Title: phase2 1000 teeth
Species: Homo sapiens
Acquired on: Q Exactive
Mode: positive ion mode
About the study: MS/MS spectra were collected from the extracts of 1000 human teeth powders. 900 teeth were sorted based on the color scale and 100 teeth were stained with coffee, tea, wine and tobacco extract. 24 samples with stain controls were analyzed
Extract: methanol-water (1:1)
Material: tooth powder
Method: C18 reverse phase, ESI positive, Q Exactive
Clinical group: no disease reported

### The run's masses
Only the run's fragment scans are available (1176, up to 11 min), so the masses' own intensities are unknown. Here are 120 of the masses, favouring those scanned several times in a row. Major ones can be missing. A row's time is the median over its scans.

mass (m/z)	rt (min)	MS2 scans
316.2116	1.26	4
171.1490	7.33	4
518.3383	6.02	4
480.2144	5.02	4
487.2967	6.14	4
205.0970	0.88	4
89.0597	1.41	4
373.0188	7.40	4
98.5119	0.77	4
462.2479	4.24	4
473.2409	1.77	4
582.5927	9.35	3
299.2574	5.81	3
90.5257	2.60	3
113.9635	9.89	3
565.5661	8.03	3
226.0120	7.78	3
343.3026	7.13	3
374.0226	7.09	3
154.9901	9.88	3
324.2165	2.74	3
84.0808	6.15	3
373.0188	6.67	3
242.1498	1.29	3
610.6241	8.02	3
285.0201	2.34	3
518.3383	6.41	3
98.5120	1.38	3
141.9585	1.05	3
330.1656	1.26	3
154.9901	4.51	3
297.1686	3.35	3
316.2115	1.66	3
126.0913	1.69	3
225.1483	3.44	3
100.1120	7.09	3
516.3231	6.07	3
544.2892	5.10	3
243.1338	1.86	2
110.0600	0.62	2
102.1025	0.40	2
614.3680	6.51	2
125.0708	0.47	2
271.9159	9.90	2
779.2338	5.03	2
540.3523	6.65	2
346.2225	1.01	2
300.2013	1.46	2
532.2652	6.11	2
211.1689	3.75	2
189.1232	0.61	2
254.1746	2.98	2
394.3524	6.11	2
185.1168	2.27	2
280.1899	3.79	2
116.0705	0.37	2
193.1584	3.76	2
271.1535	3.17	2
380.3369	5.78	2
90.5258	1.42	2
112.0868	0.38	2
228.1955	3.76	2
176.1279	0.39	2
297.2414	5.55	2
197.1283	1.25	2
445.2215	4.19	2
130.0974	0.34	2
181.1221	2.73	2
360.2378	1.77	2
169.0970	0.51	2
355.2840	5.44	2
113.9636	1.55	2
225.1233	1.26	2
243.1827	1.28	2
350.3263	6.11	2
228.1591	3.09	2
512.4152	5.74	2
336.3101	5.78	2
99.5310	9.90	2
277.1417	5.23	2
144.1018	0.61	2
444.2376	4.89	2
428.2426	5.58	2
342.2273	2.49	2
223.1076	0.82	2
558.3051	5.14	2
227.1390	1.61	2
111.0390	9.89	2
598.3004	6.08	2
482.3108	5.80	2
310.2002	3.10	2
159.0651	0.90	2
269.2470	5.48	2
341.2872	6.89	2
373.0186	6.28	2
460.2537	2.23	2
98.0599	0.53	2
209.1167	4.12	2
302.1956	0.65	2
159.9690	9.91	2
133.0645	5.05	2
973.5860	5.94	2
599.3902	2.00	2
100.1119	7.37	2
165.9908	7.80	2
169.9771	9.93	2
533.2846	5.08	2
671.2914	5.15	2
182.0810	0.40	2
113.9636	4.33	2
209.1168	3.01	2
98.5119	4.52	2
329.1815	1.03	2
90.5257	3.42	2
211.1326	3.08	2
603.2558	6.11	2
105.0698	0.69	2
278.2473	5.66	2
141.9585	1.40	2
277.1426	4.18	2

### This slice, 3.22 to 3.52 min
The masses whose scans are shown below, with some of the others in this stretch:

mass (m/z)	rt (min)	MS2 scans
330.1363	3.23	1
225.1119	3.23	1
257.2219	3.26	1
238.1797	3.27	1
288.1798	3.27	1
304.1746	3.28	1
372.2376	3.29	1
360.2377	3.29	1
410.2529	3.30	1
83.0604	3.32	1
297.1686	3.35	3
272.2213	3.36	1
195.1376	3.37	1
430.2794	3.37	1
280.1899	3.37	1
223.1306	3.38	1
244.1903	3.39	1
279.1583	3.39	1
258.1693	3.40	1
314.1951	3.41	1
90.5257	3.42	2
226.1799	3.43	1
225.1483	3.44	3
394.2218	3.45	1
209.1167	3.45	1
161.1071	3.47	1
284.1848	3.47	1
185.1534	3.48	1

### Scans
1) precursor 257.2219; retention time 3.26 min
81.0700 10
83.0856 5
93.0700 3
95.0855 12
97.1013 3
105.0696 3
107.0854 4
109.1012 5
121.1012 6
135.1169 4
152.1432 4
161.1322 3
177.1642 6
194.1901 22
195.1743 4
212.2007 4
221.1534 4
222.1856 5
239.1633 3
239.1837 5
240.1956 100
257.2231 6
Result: Ion C14H29N2O2+, likely [M+H]+ of C14H28N2O2; structure open. Class: Fatty Acyls.
Chance of each structure: tetradecanediamide, NC(=O)CCCCCCCCCCCCC(N)=O as [M+H]+: 44%; 13-cyanotridecanoic acid, N#CCCCCCCCCCCCCC(=O)O as [M+NH4]+: 7%; none of these: 49%
Peak formulas, by exact mass: 81.0700 C6H9+ (loss of C8H20N2O2); 83.0856 C6H11+ (loss of C8H18N2O2); 95.0855 C7H11+ (loss of C7H18N2O2); 107.0854 C8H11+; 109.1012 C8H13+ (loss of C6H16N2O2); 121.1012 C9H13+; 135.1169 C10H15+; 177.1642 C13H21+; 194.1901 C13H24N+ (loss of CH5NO2); 212.2007 C13H26NO+ (loss of CH3NO); 222.1856 C14H24NO+ (loss of H2O + NH3); 240.1956 C14H26NO2+ (loss of NH3); 257.2231 C14H29N2O2+ precursor

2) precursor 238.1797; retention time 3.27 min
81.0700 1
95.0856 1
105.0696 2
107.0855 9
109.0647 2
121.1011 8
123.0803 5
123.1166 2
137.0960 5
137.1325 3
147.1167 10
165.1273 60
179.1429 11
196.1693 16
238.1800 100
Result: Ion C14H24NO2+, likely [M+H]+ of C14H23NO2; structure open.
Peak formulas, by exact mass: 107.0855 C8H11+ (loss of C6H13NO2); 121.1011 C9H13+ (loss of C5H11NO2); 123.0803 C8H11O+ (loss of C6H13NO); 123.1166 C9H15+ (loss of C5H9NO2); 137.0960 C9H13O+ (loss of C5H11NO); 137.1325 C10H17+ (loss of C4H7NO2); 147.1167 C11H15+ (loss of C3H9NO2); 165.1273 C11H17O+ (loss of C3H7NO); 179.1429 C12H19O+ (loss of C2H5NO); 196.1693 C12H22NO+ (loss of C2H2O); 238.1800 C14H24NO2+ precursor

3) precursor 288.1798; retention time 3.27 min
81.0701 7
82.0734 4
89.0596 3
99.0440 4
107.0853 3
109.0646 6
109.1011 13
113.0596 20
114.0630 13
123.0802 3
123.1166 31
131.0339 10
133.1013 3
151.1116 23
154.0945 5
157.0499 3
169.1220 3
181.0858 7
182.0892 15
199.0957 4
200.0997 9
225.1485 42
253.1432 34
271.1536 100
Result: Composition C14H26NO5+; not identified further.
Peak formulas, by exact mass: 81.0701 C6H9+; 99.0440 C5H7O2+ (loss of C9H19NO3); 109.0646 C7H9O+ (loss of C7H17NO4); 109.1011 C8H13+ (loss of C6H13NO5); 113.0596 C6H9O2+ (loss of C8H17NO3); 123.1166 C9H15+ (loss of C5H11NO5); 131.0339 C5H7O4+ (loss of C9H19NO); 151.1116 C10H15O+ (loss of C4H11NO4); 225.1485 C13H21O3+ (loss of CH5NO2); 253.1432 C14H21O4+ (loss of H2O + NH3); 271.1536 C14H23O5+ (loss of NH3)

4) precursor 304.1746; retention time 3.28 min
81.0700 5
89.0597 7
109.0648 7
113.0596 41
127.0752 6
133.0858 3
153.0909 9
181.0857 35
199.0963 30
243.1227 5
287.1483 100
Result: Ion formula probably C14H26NO6+.
Peak formulas, by exact mass: 81.0700 C6H9+; 89.0597 C4H9O2+; 109.0648 C7H9O+ (loss of C7H17NO5); 113.0596 C6H9O2+ (loss of C8H17NO4); 127.0752 C7H11O2+ (loss of C7H15NO4); 153.0909 C9H13O2+ (loss of C5H13NO4); 199.0963 C10H15O4+ (loss of C4H11NO2); 243.1227 C12H19O5+ (loss of C2H7NO); 287.1483 C14H23O6+ (loss of NH3)

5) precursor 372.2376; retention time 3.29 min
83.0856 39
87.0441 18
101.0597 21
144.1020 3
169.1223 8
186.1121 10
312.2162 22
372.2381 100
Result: Ion formula probably C19H34NO6+.
Peak formulas, by exact mass: 83.0856 C6H11+; 87.0441 C4H7O2+; 101.0597 C5H9O2+; 144.1020 C7H14NO2+; 169.1223 C10H17O2+; 186.1121 C9H16NO3+ (loss of C10H18O3); 312.2162 C17H30NO4+ (loss of C2H4O2); 372.2381 C19H34NO6+ precursor

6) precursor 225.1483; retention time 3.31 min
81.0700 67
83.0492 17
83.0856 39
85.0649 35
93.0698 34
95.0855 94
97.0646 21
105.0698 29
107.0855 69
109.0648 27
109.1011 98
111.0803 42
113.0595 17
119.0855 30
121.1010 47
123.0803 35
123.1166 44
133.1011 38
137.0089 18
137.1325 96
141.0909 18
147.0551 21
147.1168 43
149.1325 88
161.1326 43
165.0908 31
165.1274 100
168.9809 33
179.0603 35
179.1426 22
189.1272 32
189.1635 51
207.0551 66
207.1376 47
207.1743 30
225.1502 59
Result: Composition C13H21O3+; not identified further.
Peak formulas, by exact mass: 81.0700 C6H9+ (loss of C7H12O3); 83.0492 C5H7O+ (loss of C8H14O2); 83.0856 C6H11+ (loss of C7H10O3); 85.0649 C5H9O+ (loss of C8H12O2); 93.0698 C7H9+ (loss of C6H12O3); 95.0855 C7H11+ (loss of C6H10O3); 97.0646 C6H9O+ (loss of C7H12O2); 105.0698 C8H9+ (loss of C5H12O3); 107.0855 C8H11+ (loss of C5H10O3); 109.0648 C7H9O+ (loss of C6H12O2); 109.1011 C8H13+ (loss of C5H8O3); 111.0803 C7H11O+ (loss of C6H10O2); 113.0595 C6H9O2+ (loss of C7H12O); 119.0855 C9H11+ (loss of C4H10O3); 121.1010 C9H13+ (loss of C4H8O3); 123.0803 C8H11O+ (loss of C5H10O2); 123.1166 C9H15+ (loss of C4H6O3); 133.1011 C10H13+ (loss of C3H8O3); 137.1325 C10H17+ (loss of C3H4O3); 141.0909 C8H13O2+ (loss of C5H8O); 147.1168 C11H15+ (loss of C2H6O3); 149.1325 C11H17+ (loss of C2H4O3); 161.1326 C12H17+ (loss of CH2O2 + H2O); 165.0908 C10H13O2+ (loss of C3H8O); 165.1274 C11H17O+ (loss of C2H4O2); 179.1426 C12H19O+ (loss of CH2O2); 189.1272 C13H17O+ (loss of 2 H2O); 207.1376 C13H19O2+ (loss of H2O); 225.1502 C13H21O3+ precursor

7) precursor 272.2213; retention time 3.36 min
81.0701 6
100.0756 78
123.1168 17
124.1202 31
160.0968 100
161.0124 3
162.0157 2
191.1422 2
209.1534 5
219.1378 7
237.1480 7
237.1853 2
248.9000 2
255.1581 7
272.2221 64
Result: Ion C15H30NO3+, likely [M+H]+ of C15H29NO3; structure open.
Peak formulas, by exact mass: 81.0701 C6H9+ (loss of C9H21NO3); 100.0756 C5H10NO+ (loss of C10H20O2); 123.1168 C9H15+ (loss of C6H15NO3); 160.0968 C7H14NO3+ (loss of C8H16); 209.1534 C13H21O2+; 272.2221 C15H30NO3+ precursor

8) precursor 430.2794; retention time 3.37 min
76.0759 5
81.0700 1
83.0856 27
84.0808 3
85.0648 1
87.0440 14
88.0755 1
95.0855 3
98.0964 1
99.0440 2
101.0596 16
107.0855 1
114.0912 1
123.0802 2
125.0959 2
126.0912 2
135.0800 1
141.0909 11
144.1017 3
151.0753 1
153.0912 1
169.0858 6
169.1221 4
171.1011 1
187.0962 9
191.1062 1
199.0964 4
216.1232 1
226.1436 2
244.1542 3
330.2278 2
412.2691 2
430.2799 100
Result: Composition C22H40NO7+; not identified further.
Peak formulas, by exact mass: 76.0759 C3H10NO+; 83.0856 C6H11+; 84.0808 C5H10N+; 87.0440 C4H7O2+; 88.0755 C4H10NO+; 95.0855 C7H11+; 99.0440 C5H7O2+; 101.0596 C5H9O2+; 107.0855 C8H11+; 114.0912 C6H12NO+; 123.0802 C8H11O+; 125.0959 C8H13O+; 126.0912 C7H12NO+; 141.0909 C8H13O2+; 144.1017 C7H14NO2+; 153.0912 C9H13O2+; 169.0858 C9H13O3+; 169.1221 C10H17O2+; 187.0962 C9H15O4+; 199.0964 C10H15O4+; 226.1436 C12H20NO3+; 244.1542 C12H22NO4+ (loss of C10H18O3); 330.2278 C17H32NO5+ (loss of C5H8O2); 412.2691 C22H38NO6+ (loss of H2O); 430.2799 C22H40NO7+ precursor

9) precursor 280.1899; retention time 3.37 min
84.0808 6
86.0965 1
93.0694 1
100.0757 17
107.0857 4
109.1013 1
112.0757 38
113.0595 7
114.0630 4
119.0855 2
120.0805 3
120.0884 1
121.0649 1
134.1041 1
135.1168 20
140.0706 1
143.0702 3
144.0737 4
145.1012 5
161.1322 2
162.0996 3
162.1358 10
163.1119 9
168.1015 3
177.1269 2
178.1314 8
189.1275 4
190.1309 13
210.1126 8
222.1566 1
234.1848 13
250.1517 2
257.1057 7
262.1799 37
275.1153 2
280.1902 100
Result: Composition C16H26NO3+; not identified further.
Peak formulas, by exact mass: 84.0808 C5H10N+ (loss of C11H16O3); 100.0757 C5H10NO+ (loss of C11H16O2); 107.0857 C8H11+ (loss of C8H15NO3); 112.0757 C6H10NO+ (loss of C10H16O2); 113.0595 C6H9O2+ (loss of C10H17NO); 119.0855 C9H11+ (loss of C7H15NO3); 120.0805 C8H10N+ (loss of C8H16O3); 135.1168 C10H15+ (loss of C6H11NO3); 143.0702 C7H11O3+ (loss of C9H15N); 145.1012 C11H13+ (loss of C5H13NO3); 161.1322 C12H17+ (loss of C4H9NO3); 163.1119 C11H15O+ (loss of C5H11NO2); 168.1015 C9H14NO2+ (loss of C7H12O); 177.1269 C12H17O+ (loss of C4H9NO2); 189.1275 C13H17O+ (loss of C3H9NO2); 210.1126 C11H16NO3+ (loss of C5H10); 234.1848 C15H24NO+ (loss of CH2O2); 262.1799 C16H24NO2+ (loss of H2O); 280.1902 C16H26NO3+ precursor

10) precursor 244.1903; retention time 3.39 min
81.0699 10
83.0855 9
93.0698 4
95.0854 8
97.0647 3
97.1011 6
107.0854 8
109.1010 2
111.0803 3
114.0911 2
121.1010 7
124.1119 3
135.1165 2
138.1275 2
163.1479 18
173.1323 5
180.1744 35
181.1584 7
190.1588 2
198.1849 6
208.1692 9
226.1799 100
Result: Ion C13H26NO3+, likely [M+H]+ of C13H25NO3; structure open. Class: Fatty Acyls.
Chance of each structure for C13H25NO3 [M+H]+: 13-amino-13-oxotridecanoic acid, NC(=O)CCCCCCCCCCCC(=O)O (in silico): 21%; none of these: 79%
Peak formulas, by exact mass: 81.0699 C6H9+ (loss of C7H17NO3); 83.0855 C6H11+ (loss of C7H15NO3); 95.0854 C7H11+ (loss of C6H15NO3); 97.1011 C7H13+ (loss of C6H13NO3); 107.0854 C8H11+; 121.1010 C9H13+; 163.1479 C12H19+; 173.1323 C13H17+; 180.1744 C12H22N+ (loss of CH2O2 + H2O); 181.1584 C12H21O+ (loss of CH5NO2); 198.1849 C12H24NO+ (loss of CH2O2); 208.1692 C13H22NO+ (loss of 2 H2O); 226.1799 C13H24NO2+ (loss of H2O)

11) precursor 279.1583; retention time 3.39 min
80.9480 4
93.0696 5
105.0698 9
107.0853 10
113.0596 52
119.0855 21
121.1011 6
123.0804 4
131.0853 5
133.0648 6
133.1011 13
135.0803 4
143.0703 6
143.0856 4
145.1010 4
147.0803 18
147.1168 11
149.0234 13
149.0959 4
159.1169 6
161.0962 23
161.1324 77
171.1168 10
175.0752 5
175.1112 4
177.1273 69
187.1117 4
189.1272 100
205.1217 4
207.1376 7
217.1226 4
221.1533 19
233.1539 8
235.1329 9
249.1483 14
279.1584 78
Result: Composition C16H23O4+; not identified further.
Peak formulas, by exact mass: 93.0696 C7H9+ (loss of C9H14O4); 105.0698 C8H9+ (loss of C8H14O4); 107.0853 C8H11+ (loss of C8H12O4); 113.0596 C6H9O2+ (loss of C10H14O2); 119.0855 C9H11+ (loss of C7H12O4); 121.1011 C9H13+ (loss of C7H10O4); 123.0804 C8H11O+ (loss of C8H12O3); 131.0853 C10H11+ (loss of C6H12O4); 133.0648 C9H9O+ (loss of C7H14O3); 133.1011 C10H13+ (loss of C6H10O4); 135.0803 C9H11O+ (loss of C7H12O3); 143.0703 C7H11O3+ (loss of C9H12O); 143.0856 C11H11+ (loss of C5H12O4); 145.1010 C11H13+ (loss of C5H10O4); 147.0803 C10H11O+ (loss of C6H12O3); 147.1168 C11H15+ (loss of C5H8O4); 149.0234 C8H5O3+ (loss of C8H18O); 149.0959 C10H13O+ (loss of C6H10O3); 159.1169 C12H15+ (loss of C4H8O4); 161.0962 C11H13O+ (loss of C5H10O3); 161.1324 C12H17+ (loss of C4H6O4); 171.1168 C13H15+ (loss of C3H8O4); 175.0752 C11H11O2+ (loss of C5H12O2); 177.1273 C12H17O+ (loss of C4H6O3); 189.1272 C13H17O+ (loss of C3H6O3); 207.1376 C13H19O2+ (loss of C3H4O2); 217.1226 C14H17O2+ (loss of C2H6O2); 221.1533 C14H21O2+ (loss of C2H2O2); 233.1539 C15H21O2+ (loss of CH2O2); 235.1329 C14H19O3+ (loss of C2H4O); 249.1483 C15H21O3+ (loss of CH2O); 279.1584 C16H23O4+ precursor

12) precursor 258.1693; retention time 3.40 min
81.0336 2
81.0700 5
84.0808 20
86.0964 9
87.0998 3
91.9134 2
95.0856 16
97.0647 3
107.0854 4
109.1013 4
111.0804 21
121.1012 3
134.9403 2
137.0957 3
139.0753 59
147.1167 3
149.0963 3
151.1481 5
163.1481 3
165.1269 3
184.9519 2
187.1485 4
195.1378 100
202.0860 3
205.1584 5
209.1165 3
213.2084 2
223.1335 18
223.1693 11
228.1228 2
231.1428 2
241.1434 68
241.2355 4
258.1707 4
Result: Composition C13H24NO4+; not identified further.
Peak formulas, by exact mass: 81.0700 C6H9+ (loss of C7H15NO4); 95.0856 C7H11+ (loss of C6H13NO4); 107.0854 C8H11+ (loss of C5H13NO4); 111.0804 C7H11O+ (loss of C6H13NO3); 139.0753 C8H11O2+ (loss of C5H13NO2); 151.1481 C11H19+ (loss of C2H5NO4); 195.1378 C12H19O2+ (loss of CH5NO2); 223.1335 C13H19O3+ (loss of H2O + NH3); 241.1434 C13H21O4+ (loss of NH3); 258.1707 C13H24NO4+ precursor

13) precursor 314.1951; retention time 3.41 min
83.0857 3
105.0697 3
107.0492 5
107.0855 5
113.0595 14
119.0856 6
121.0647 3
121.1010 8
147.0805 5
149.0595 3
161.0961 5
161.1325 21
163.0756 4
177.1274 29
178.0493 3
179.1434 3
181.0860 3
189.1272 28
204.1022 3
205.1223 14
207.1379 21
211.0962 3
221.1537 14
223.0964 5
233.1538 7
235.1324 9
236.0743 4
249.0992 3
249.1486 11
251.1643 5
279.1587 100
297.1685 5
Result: Composition C16H28NO5+; not identified further.
Peak formulas, by exact mass: 107.0492 C7H7O+; 107.0855 C8H11+; 113.0595 C6H9O2+; 119.0856 C9H11+ (loss of C7H17NO5); 121.1010 C9H13+ (loss of C7H15NO5); 147.0805 C10H11O+; 161.0961 C11H13O+; 161.1325 C12H17+ (loss of C4H11NO5); 177.1274 C12H17O+ (loss of C4H11NO4); 189.1272 C13H17O+; 205.1223 C13H17O2+; 207.1379 C13H19O2+ (loss of C3H9NO3); 221.1537 C14H21O2+ (loss of C2H7NO3); 233.1538 C15H21O2+; 235.1324 C14H19O3+; 249.1486 C15H21O3+; 251.1643 C15H23O3+ (loss of CH5NO2); 279.1587 C16H23O4+ (loss of H2O + NH3); 297.1685 C16H25O5+ (loss of NH3)

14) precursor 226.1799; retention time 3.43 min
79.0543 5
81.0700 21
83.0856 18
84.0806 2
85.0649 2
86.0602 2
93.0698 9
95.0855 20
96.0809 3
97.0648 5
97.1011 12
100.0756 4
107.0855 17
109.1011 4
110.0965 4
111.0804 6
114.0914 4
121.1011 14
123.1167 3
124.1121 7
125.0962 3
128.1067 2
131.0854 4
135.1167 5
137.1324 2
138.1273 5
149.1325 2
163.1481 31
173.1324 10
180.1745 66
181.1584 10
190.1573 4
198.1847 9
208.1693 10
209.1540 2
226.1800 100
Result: Comes out with scan 10, and the two masses fit one molecule, C13H25NO3, as [M+H]+ there and [M+H-H2O]+ here. That would make the ion C13H24NO2+.
Peak formulas, by exact mass: 79.0543 C6H7+ (loss of C7H17NO2); 81.0700 C6H9+ (loss of C7H15NO2); 83.0856 C6H11+ (loss of C7H13NO2); 84.0806 C5H10N+ (loss of C8H14O2); 85.0649 C5H9O+ (loss of C8H15NO); 93.0698 C7H9+ (loss of C6H15NO2); 95.0855 C7H11+ (loss of C6H13NO2); 96.0809 C6H10N+ (loss of C7H14O2); 97.0648 C6H9O+ (loss of C7H15NO); 97.1011 C7H13+ (loss of C6H11NO2); 100.0756 C5H10NO+ (loss of C8H14O); 107.0855 C8H11+ (loss of C5H13NO2); 109.1011 C8H13+ (loss of C5H11NO2); 110.0965 C7H12N+ (loss of C6H12O2); 111.0804 C7H11O+ (loss of C6H13NO); 114.0914 C6H12NO+ (loss of C7H12O); 121.1011 C9H13+ (loss of C4H11NO2); 123.1167 C9H15+ (loss of C4H9NO2); 124.1121 C8H14N+ (loss of C5H10O2); 125.0962 C8H13O+ (loss of C5H11NO); 128.1067 C7H14NO+ (loss of C6H10O); 131.0854 C10H11+; 135.1167 C10H15+ (loss of C3H9NO2); 137.1324 C10H17+ (loss of C3H7NO2); 138.1273 C9H16N+ (loss of C4H8O2); 149.1325 C11H17+ (loss of C2H7NO2); 163.1481 C12H19+ (loss of CH5NO2); 173.1324 C13H17+ (loss of 2 H2O + NH3); 180.1745 C12H22N+ (loss of CH2O2); 181.1584 C12H21O+ (loss of CH3NO); 208.1693 C13H22NO+ (loss of H2O); 209.1540 C13H21O2+ (loss of NH3); 226.1800 C13H24NO2+ precursor

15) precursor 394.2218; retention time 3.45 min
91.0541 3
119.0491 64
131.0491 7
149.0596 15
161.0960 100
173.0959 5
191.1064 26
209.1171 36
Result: Composition C21H32NO6+; not identified further. Class: Benzene and substituted derivatives.
Peak formulas, by exact mass: 119.0491 C8H7O+; 131.0491 C9H7O+; 149.0596 C9H9O2+; 161.0960 C11H13O+; 173.0959 C12H13O+; 191.1064 C12H15O2+; 209.1171 C12H17O3+ (loss of C9H15NO3)

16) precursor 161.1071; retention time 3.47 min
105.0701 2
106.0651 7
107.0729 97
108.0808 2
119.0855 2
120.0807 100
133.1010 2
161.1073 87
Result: Composition C10H13N2+; not identified further. Class: Organonitrogen compounds.
Peak formulas, by exact mass: 106.0651 C7H8N+ (loss of C3H5N); 107.0729 C7H9N+•; 120.0807 C8H10N+ (loss of C2H3N); 161.1073 C10H13N2+ precursor

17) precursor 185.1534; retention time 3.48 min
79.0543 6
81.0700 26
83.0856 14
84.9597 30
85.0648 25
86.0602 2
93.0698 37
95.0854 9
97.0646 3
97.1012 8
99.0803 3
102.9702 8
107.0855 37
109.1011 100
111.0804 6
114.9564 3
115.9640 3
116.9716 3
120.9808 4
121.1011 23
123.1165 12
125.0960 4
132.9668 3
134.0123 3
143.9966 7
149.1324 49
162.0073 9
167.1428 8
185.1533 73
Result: Ion C11H21O2+, likely [M+H]+ of C11H20O2; structure open.
Peak formulas, by exact mass: 79.0543 C6H7+; 81.0700 C6H9+ (loss of C5H12O2); 83.0856 C6H11+ (loss of C5H10O2); 85.0648 C5H9O+ (loss of C6H12O); 93.0698 C7H9+; 95.0854 C7H11+ (loss of C4H10O2); 97.1012 C7H13+ (loss of C4H8O2); 107.0855 C8H11+; 109.1011 C8H13+ (loss of C3H8O2); 111.0804 C7H11O+ (loss of C4H10O); 121.1011 C9H13+; 123.1165 C9H15+ (loss of C2H6O2); 125.0960 C8H13O+ (loss of C3H8O); 149.1324 C11H17+ (loss of 2 H2O); 167.1428 C11H19O+ (loss of H2O); 185.1533 C11H21O2+ precursor

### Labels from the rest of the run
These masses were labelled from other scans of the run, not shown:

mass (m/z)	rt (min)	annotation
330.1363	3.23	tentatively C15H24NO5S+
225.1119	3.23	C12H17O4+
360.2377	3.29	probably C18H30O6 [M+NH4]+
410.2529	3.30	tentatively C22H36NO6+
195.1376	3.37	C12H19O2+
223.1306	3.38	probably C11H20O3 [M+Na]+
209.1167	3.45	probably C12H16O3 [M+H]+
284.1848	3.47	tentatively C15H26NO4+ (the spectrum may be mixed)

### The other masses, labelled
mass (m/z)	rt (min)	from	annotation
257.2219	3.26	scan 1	probably C14H28N2O2 [M+H]+
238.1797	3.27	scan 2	probably C14H23NO2 [M+H]+
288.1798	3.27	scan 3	C14H26NO5+
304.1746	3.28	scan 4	tentatively C14H26NO6+
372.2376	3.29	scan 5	tentatively C19H34NO6+
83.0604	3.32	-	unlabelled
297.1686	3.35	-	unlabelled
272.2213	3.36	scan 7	probably C15H29NO3 [M+H]+
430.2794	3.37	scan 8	C22H40NO7+
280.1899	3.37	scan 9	C16H26NO3+
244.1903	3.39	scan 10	probably C13H25NO3 [M+H]+
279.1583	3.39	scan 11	C16H23O4+
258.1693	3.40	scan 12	C13H24NO4+
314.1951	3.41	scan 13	C16H28NO5+
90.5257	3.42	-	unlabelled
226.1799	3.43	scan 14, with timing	probably [M+H-H2O]+ of the molecule that gives 244.1903 (C13H25NO3)
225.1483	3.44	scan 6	C13H21O3+
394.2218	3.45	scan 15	C21H32NO6+
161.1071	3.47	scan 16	C10H13N2+
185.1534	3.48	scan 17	probably C11H20O2 [M+H]+

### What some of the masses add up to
- At 3.39 min, 2 masses probably come from one molecule, C13H25NO3: 244.1903 [M+H]+ and 226.1799 [M+H-H2O]+.